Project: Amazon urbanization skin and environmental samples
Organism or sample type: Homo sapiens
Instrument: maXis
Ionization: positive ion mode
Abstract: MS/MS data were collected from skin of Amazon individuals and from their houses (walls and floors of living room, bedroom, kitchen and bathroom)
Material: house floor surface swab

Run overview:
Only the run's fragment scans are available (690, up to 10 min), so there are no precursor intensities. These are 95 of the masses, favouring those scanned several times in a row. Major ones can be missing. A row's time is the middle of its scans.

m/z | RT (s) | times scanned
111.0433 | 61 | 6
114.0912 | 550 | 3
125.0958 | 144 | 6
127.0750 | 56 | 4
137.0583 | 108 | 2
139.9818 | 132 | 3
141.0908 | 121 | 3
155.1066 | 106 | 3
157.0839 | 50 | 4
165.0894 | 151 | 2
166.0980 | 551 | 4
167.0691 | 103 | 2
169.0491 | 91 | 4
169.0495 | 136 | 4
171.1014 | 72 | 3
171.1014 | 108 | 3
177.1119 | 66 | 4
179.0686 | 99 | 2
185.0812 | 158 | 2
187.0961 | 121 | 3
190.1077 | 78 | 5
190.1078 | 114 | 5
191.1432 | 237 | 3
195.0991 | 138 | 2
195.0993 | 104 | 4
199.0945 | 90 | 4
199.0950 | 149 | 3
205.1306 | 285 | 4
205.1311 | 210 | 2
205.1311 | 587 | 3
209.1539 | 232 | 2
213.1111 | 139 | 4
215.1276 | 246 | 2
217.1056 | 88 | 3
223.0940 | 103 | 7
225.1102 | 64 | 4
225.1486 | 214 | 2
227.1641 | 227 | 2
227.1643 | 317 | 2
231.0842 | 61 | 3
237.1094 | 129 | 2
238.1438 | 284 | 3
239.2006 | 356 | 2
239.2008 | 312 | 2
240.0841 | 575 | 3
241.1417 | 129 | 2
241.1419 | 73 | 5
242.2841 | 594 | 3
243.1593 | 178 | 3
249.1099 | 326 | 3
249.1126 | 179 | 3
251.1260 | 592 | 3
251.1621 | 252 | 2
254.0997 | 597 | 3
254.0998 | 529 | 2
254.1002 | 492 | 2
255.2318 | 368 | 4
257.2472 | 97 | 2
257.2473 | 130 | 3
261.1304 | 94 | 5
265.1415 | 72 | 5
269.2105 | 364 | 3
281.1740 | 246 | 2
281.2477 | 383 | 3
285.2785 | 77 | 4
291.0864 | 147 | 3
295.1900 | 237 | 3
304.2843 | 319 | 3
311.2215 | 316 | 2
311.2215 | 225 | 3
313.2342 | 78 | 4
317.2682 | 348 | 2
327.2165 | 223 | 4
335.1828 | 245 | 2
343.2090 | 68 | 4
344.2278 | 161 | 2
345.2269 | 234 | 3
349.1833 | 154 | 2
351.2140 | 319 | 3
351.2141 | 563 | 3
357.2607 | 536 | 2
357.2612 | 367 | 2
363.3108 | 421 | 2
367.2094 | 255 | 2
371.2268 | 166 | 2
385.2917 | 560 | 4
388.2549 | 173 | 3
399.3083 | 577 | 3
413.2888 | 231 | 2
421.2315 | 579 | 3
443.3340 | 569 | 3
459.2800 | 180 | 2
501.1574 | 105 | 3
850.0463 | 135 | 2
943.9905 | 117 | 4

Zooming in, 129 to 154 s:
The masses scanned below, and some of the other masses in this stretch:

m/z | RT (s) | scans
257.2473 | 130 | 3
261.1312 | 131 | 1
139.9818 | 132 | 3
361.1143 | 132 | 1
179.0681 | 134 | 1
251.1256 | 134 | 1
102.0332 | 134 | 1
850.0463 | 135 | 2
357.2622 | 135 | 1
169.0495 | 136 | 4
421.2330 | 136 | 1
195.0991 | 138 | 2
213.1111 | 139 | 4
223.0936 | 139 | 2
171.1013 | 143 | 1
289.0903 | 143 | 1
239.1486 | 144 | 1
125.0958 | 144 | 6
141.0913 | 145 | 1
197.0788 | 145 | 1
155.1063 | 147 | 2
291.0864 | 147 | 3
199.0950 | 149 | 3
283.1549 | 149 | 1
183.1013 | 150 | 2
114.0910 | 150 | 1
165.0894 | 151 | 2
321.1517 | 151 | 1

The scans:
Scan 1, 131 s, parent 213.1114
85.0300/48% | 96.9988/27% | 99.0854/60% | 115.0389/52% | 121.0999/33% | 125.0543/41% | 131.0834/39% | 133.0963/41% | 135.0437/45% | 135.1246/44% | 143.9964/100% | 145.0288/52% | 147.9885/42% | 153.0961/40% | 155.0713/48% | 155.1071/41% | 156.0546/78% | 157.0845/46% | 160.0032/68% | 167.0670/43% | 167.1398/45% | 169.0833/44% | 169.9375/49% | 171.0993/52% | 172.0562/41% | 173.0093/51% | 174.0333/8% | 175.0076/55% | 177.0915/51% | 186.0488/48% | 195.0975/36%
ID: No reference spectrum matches. No formula scored well. By mass alone: 155.1071 C9H15O2+, 133.0963 C5H13N2O2+, 115.0389 C5H7O3+.

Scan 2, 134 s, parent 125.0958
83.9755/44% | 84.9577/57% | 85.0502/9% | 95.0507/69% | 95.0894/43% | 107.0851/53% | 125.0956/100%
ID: Composition C8H13O+; not identified further.

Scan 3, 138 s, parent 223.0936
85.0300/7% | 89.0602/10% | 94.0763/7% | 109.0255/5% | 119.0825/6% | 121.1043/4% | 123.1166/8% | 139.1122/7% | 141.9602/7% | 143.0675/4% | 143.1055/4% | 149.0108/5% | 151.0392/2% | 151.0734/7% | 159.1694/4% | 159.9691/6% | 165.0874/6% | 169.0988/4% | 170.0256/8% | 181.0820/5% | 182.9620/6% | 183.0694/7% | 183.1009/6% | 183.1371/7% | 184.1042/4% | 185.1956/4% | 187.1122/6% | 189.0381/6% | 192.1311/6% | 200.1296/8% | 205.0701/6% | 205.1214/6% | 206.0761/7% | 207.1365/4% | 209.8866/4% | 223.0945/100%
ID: Tentative composition C10H16NaO4+. Another ion of the same compound would help confirm this.

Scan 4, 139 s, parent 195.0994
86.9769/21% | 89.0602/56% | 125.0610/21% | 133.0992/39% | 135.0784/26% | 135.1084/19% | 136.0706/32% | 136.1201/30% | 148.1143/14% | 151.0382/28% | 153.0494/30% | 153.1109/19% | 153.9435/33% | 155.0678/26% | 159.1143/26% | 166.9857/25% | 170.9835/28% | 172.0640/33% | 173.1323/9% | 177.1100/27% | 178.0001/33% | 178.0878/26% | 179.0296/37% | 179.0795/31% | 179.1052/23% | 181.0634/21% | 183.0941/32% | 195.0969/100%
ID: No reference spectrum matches. No formula scored well. Mass differences fit C2H4O2 to 135.0784. By mass alone: 89.0602 C4H9O2+.

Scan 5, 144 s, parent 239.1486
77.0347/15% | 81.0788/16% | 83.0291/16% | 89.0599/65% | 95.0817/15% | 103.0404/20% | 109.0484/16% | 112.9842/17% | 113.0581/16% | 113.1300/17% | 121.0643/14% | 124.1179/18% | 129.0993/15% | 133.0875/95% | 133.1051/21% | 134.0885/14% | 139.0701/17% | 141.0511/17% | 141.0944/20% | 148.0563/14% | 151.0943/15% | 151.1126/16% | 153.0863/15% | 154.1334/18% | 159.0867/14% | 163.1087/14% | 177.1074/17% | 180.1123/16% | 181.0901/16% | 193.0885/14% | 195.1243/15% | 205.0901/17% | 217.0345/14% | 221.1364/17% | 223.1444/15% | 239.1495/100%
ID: Tentative composition C10H23O6+. Some main peaks are unassigned, so the spectrum may be mixed.

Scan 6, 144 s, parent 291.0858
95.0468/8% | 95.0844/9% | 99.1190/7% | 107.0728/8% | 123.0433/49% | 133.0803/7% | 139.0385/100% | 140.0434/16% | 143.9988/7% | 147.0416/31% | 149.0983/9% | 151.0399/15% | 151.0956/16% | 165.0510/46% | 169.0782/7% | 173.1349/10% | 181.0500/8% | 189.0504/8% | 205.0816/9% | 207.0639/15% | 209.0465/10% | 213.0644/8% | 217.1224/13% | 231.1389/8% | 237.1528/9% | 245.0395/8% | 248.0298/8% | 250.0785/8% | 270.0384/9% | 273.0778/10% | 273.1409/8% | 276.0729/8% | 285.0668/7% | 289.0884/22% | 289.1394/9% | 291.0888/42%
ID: Composition C15H15O6+; not identified further.
Fragment ions: 291.0888 C15H15O6+ (precursor); 207.0639 C11H11O4+ (C4H4O2 lost); 181.0500 C9H9O4+; 151.0399 C8H7O3+; 139.0385 C7H7O3+; 123.0433 C7H7O2+; 95.0844 C7H11+
Possible structures for C15H14O6 [M+H]+ (probability): 0.24 epicatechin, Oc1cc(O)c2c(c1)OC(c1ccc(O)c(O)c1)C(O)C2; 0.04 2-(2,3-dihydroxyphenyl)-3,4-dihydro-2H-chromene-3,5,7-triol, Oc1cc(O)c2c(c1)OC(c1cccc(O)c1O)C(O)C2; 0.04 Robinetinidol, Oc1ccc2c(c1)OC(c1cc(O)c(O)c(O)c1)C(O)C2; 0.68 other

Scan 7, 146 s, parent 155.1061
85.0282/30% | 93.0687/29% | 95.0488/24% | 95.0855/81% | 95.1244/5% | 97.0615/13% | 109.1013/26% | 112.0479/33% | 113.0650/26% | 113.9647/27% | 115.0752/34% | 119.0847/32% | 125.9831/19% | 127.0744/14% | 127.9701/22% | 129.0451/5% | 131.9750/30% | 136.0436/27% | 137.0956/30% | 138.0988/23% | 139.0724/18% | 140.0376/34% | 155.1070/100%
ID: Composition C9H15O2+; not identified further.
Fragment ions: 155.1070 C9H15O2+ (precursor); 137.0956 C9H13O+ (H2O lost); 127.0744 C7H11O2+ (C2H4 lost); 119.0847 C9H11+ (2 H2O lost); 115.0752 C6H11O2+ (C3H4 lost); 109.1013 C8H13+ (CH2O2 lost); 95.0855 C7H11+ (C2H4O2 lost); 95.0488 C6H7O+ (C3H8O lost); 93.0687 C7H9+ (C2H6O2 lost); 85.0282 C4H5O2+ (C5H10 lost)
Possible structures for C9H14O2 [M+H]+ (probability): 0.05 Godecke, O=C1CC2(CCCCC2)CO1; 0.05 Octahydrocoumarin, trans-(-)-, O=C1CCC2CCCCC2O1; 0.05 5-(1-methylcyclobutyl)oxolan-2-one, CC1(C2CCC(=O)O2)CCC1; 0.85 other

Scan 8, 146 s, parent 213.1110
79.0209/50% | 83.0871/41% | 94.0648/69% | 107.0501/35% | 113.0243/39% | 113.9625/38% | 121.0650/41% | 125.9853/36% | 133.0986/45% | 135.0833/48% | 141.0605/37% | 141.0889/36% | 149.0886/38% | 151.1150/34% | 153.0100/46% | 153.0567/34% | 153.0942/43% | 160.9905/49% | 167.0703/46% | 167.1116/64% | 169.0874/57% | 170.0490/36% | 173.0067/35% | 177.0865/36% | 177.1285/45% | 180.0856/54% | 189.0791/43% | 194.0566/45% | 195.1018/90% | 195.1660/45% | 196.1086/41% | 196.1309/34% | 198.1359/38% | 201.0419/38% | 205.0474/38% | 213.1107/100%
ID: Tentative composition C11H17O4+. A better scan would help confirm this. Some main peaks are unassigned, so the spectrum may be mixed.

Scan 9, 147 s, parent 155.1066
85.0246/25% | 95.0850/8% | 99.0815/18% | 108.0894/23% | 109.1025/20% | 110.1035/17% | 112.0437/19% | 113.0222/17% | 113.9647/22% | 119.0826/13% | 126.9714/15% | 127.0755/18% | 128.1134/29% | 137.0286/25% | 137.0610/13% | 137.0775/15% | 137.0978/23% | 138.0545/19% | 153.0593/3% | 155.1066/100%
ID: Composition C9H15O2+; not identified further.

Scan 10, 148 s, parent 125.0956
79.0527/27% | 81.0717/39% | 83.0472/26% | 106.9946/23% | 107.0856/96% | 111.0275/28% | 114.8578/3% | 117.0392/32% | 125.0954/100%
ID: Tentative composition C8H13O+.

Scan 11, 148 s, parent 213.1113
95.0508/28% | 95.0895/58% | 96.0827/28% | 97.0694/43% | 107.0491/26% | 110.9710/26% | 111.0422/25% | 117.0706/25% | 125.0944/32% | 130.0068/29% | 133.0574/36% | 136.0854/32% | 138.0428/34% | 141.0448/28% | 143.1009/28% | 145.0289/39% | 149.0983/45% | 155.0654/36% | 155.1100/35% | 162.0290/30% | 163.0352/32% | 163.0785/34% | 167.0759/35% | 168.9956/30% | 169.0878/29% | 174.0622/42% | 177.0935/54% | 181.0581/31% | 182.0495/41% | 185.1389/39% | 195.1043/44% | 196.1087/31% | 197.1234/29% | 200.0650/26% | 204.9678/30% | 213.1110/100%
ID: Tentative composition C11H17O4+. A better scan would help confirm this. Some main peaks are unassigned, so the spectrum may be mixed.

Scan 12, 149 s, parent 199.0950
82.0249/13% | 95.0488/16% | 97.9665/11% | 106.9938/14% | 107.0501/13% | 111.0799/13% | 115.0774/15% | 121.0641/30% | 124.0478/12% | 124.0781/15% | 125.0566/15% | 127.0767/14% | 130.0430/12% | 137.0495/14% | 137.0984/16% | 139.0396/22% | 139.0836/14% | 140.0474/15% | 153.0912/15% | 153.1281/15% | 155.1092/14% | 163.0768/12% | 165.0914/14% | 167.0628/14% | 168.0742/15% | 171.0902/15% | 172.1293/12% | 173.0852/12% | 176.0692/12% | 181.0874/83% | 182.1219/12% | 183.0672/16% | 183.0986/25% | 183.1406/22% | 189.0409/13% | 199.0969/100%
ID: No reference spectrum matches. No formula scored well. By mass alone: 139.0396 C7H7O3+.

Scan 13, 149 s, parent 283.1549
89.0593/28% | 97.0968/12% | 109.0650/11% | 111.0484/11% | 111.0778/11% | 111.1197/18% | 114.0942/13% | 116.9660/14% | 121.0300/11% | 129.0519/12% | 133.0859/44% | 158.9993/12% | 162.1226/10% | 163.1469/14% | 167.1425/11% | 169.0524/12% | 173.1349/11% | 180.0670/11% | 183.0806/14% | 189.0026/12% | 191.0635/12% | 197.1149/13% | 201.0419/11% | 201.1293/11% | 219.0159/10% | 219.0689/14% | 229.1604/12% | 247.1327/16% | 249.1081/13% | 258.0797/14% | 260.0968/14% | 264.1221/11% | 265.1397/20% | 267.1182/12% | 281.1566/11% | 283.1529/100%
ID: Tentative composition C15H23O5+. Some main peaks are unassigned, so the spectrum may be mixed.

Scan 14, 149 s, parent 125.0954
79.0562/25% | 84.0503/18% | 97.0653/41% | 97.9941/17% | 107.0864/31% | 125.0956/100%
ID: Tentative composition C8H13O+.
Fragment ions: 125.0956 C8H13O+ (precursor); 107.0864 C8H11+ (H2O lost); 97.0653 C6H9O+ (C2H4 lost)

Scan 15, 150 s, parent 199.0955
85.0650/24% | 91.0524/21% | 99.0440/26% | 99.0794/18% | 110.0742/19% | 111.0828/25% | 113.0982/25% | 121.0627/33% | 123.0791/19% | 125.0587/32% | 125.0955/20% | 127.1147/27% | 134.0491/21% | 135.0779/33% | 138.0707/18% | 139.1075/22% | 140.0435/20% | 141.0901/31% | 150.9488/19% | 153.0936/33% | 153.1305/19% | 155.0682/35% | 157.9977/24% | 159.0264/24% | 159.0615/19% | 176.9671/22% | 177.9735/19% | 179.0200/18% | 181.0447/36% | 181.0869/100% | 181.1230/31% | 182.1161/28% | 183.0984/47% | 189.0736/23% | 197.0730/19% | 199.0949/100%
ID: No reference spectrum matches. No formula scored well. Mass differences fit C2H2O3 to 125.0955.

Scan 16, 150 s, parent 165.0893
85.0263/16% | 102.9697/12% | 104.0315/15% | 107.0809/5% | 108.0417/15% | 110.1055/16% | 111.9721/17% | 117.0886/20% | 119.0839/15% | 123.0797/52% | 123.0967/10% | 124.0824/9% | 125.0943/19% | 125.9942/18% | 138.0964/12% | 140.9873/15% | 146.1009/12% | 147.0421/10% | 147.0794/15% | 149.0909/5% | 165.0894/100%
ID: [M+Na]+ of C8H14O2; a weak lead is gamma-Octanolactone, CCCCC1CCC(=O)O1 or something close to it.

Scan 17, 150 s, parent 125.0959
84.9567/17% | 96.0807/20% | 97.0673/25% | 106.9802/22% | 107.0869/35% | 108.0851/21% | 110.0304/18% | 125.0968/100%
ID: Composition C8H13O+; not identified further.

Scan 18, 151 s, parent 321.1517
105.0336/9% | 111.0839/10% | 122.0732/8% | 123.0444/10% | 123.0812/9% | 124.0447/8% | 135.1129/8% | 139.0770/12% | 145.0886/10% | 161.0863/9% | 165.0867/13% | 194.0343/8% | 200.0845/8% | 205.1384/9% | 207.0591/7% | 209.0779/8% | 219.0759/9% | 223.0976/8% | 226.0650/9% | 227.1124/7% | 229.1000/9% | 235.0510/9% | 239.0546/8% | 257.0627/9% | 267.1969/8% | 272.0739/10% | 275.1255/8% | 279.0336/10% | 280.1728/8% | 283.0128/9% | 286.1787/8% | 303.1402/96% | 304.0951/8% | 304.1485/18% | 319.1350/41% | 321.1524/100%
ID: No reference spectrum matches. No formula scored well. Mass differences fit H2O to 303.1402. By mass alone: 123.0812 C8H11O+.

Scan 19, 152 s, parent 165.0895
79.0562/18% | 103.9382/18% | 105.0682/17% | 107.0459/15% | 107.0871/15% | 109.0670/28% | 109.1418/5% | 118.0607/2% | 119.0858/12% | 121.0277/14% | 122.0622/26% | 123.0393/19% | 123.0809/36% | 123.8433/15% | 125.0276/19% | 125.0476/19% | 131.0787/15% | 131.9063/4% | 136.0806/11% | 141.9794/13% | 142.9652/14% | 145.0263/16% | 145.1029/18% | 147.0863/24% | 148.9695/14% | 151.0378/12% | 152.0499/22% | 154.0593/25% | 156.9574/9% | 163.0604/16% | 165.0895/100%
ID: Tentative composition C8H14NaO2+. A better scan would help confirm this. Some main peaks are unassigned, so the spectrum may be mixed.

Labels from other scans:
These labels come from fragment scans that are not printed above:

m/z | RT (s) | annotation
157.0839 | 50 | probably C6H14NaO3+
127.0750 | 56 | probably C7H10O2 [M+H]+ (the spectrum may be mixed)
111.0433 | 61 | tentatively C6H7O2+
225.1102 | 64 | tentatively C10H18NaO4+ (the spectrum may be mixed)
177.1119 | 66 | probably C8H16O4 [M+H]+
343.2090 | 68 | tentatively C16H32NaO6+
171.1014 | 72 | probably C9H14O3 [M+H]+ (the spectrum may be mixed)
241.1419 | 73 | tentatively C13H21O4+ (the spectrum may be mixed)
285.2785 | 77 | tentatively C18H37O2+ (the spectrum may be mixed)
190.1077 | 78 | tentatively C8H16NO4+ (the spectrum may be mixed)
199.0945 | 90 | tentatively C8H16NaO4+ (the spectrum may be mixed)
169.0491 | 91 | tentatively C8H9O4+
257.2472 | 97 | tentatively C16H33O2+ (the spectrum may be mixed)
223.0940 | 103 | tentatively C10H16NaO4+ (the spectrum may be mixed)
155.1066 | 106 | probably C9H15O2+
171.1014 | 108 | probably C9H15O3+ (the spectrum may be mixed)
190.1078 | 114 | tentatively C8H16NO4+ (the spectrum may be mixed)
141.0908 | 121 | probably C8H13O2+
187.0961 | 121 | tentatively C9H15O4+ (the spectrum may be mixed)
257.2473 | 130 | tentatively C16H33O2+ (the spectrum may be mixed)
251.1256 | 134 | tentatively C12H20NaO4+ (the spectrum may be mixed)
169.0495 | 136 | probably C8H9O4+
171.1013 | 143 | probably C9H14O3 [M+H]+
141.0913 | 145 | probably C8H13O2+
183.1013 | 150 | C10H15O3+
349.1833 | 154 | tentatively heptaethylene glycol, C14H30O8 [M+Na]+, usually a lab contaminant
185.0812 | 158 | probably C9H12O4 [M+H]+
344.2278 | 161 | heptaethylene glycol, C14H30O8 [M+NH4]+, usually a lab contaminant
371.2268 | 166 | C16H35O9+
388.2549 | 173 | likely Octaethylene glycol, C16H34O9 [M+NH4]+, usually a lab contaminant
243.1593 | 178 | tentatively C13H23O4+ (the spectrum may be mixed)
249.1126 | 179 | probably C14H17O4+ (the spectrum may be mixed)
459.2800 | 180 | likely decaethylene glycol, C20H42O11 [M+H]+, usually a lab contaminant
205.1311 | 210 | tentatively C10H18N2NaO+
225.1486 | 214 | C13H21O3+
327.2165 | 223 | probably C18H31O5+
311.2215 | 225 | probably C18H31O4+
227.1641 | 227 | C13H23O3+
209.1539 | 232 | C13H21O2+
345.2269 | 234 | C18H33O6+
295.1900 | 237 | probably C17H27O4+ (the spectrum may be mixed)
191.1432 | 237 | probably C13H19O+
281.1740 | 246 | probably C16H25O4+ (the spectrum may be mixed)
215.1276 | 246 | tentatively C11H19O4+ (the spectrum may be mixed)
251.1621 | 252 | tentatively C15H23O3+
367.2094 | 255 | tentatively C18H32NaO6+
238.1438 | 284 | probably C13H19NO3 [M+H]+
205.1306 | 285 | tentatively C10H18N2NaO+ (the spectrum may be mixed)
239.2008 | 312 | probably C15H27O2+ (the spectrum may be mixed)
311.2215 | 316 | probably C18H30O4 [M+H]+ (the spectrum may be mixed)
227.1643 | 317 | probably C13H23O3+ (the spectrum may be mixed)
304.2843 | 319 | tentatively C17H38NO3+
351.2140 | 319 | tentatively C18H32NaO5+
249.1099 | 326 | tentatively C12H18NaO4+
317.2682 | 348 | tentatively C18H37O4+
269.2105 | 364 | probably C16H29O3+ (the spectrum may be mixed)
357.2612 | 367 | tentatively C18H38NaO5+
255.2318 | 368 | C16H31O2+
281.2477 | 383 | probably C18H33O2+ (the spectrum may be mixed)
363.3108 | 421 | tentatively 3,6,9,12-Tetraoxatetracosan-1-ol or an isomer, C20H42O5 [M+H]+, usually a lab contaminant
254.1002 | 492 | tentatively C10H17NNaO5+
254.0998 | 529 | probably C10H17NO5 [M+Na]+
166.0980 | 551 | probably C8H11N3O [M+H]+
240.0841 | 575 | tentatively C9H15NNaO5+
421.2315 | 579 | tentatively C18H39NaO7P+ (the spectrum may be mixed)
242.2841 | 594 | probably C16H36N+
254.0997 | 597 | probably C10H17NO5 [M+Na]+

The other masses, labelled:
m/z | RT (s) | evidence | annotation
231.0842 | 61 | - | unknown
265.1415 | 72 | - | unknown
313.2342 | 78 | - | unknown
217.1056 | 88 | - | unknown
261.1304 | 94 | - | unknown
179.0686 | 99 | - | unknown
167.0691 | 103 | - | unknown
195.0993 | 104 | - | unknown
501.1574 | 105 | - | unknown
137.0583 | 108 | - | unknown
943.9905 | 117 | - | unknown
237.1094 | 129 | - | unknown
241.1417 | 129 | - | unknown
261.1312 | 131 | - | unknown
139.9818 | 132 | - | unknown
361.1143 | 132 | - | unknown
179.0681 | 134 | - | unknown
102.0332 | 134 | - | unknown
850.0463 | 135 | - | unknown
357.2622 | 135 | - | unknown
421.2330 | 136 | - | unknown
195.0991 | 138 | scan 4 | unknown
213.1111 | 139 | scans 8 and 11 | tentatively C11H17O4+ (the spectrum may be mixed)
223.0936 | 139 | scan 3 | tentatively C10H16NaO4+
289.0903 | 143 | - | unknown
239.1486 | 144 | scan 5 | tentatively C10H23O6+ (the spectrum may be mixed)
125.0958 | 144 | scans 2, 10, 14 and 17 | probably C8H13O+
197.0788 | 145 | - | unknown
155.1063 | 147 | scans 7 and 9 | C9H15O2+
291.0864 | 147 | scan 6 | C15H15O6+
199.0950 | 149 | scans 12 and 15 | unknown
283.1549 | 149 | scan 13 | tentatively C15H23O5+ (the spectrum may be mixed)
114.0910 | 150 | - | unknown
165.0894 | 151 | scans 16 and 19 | tentatively gamma-Octanolactone or an isomer, C8H14O2 [M+Na]+
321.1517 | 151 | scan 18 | unknown
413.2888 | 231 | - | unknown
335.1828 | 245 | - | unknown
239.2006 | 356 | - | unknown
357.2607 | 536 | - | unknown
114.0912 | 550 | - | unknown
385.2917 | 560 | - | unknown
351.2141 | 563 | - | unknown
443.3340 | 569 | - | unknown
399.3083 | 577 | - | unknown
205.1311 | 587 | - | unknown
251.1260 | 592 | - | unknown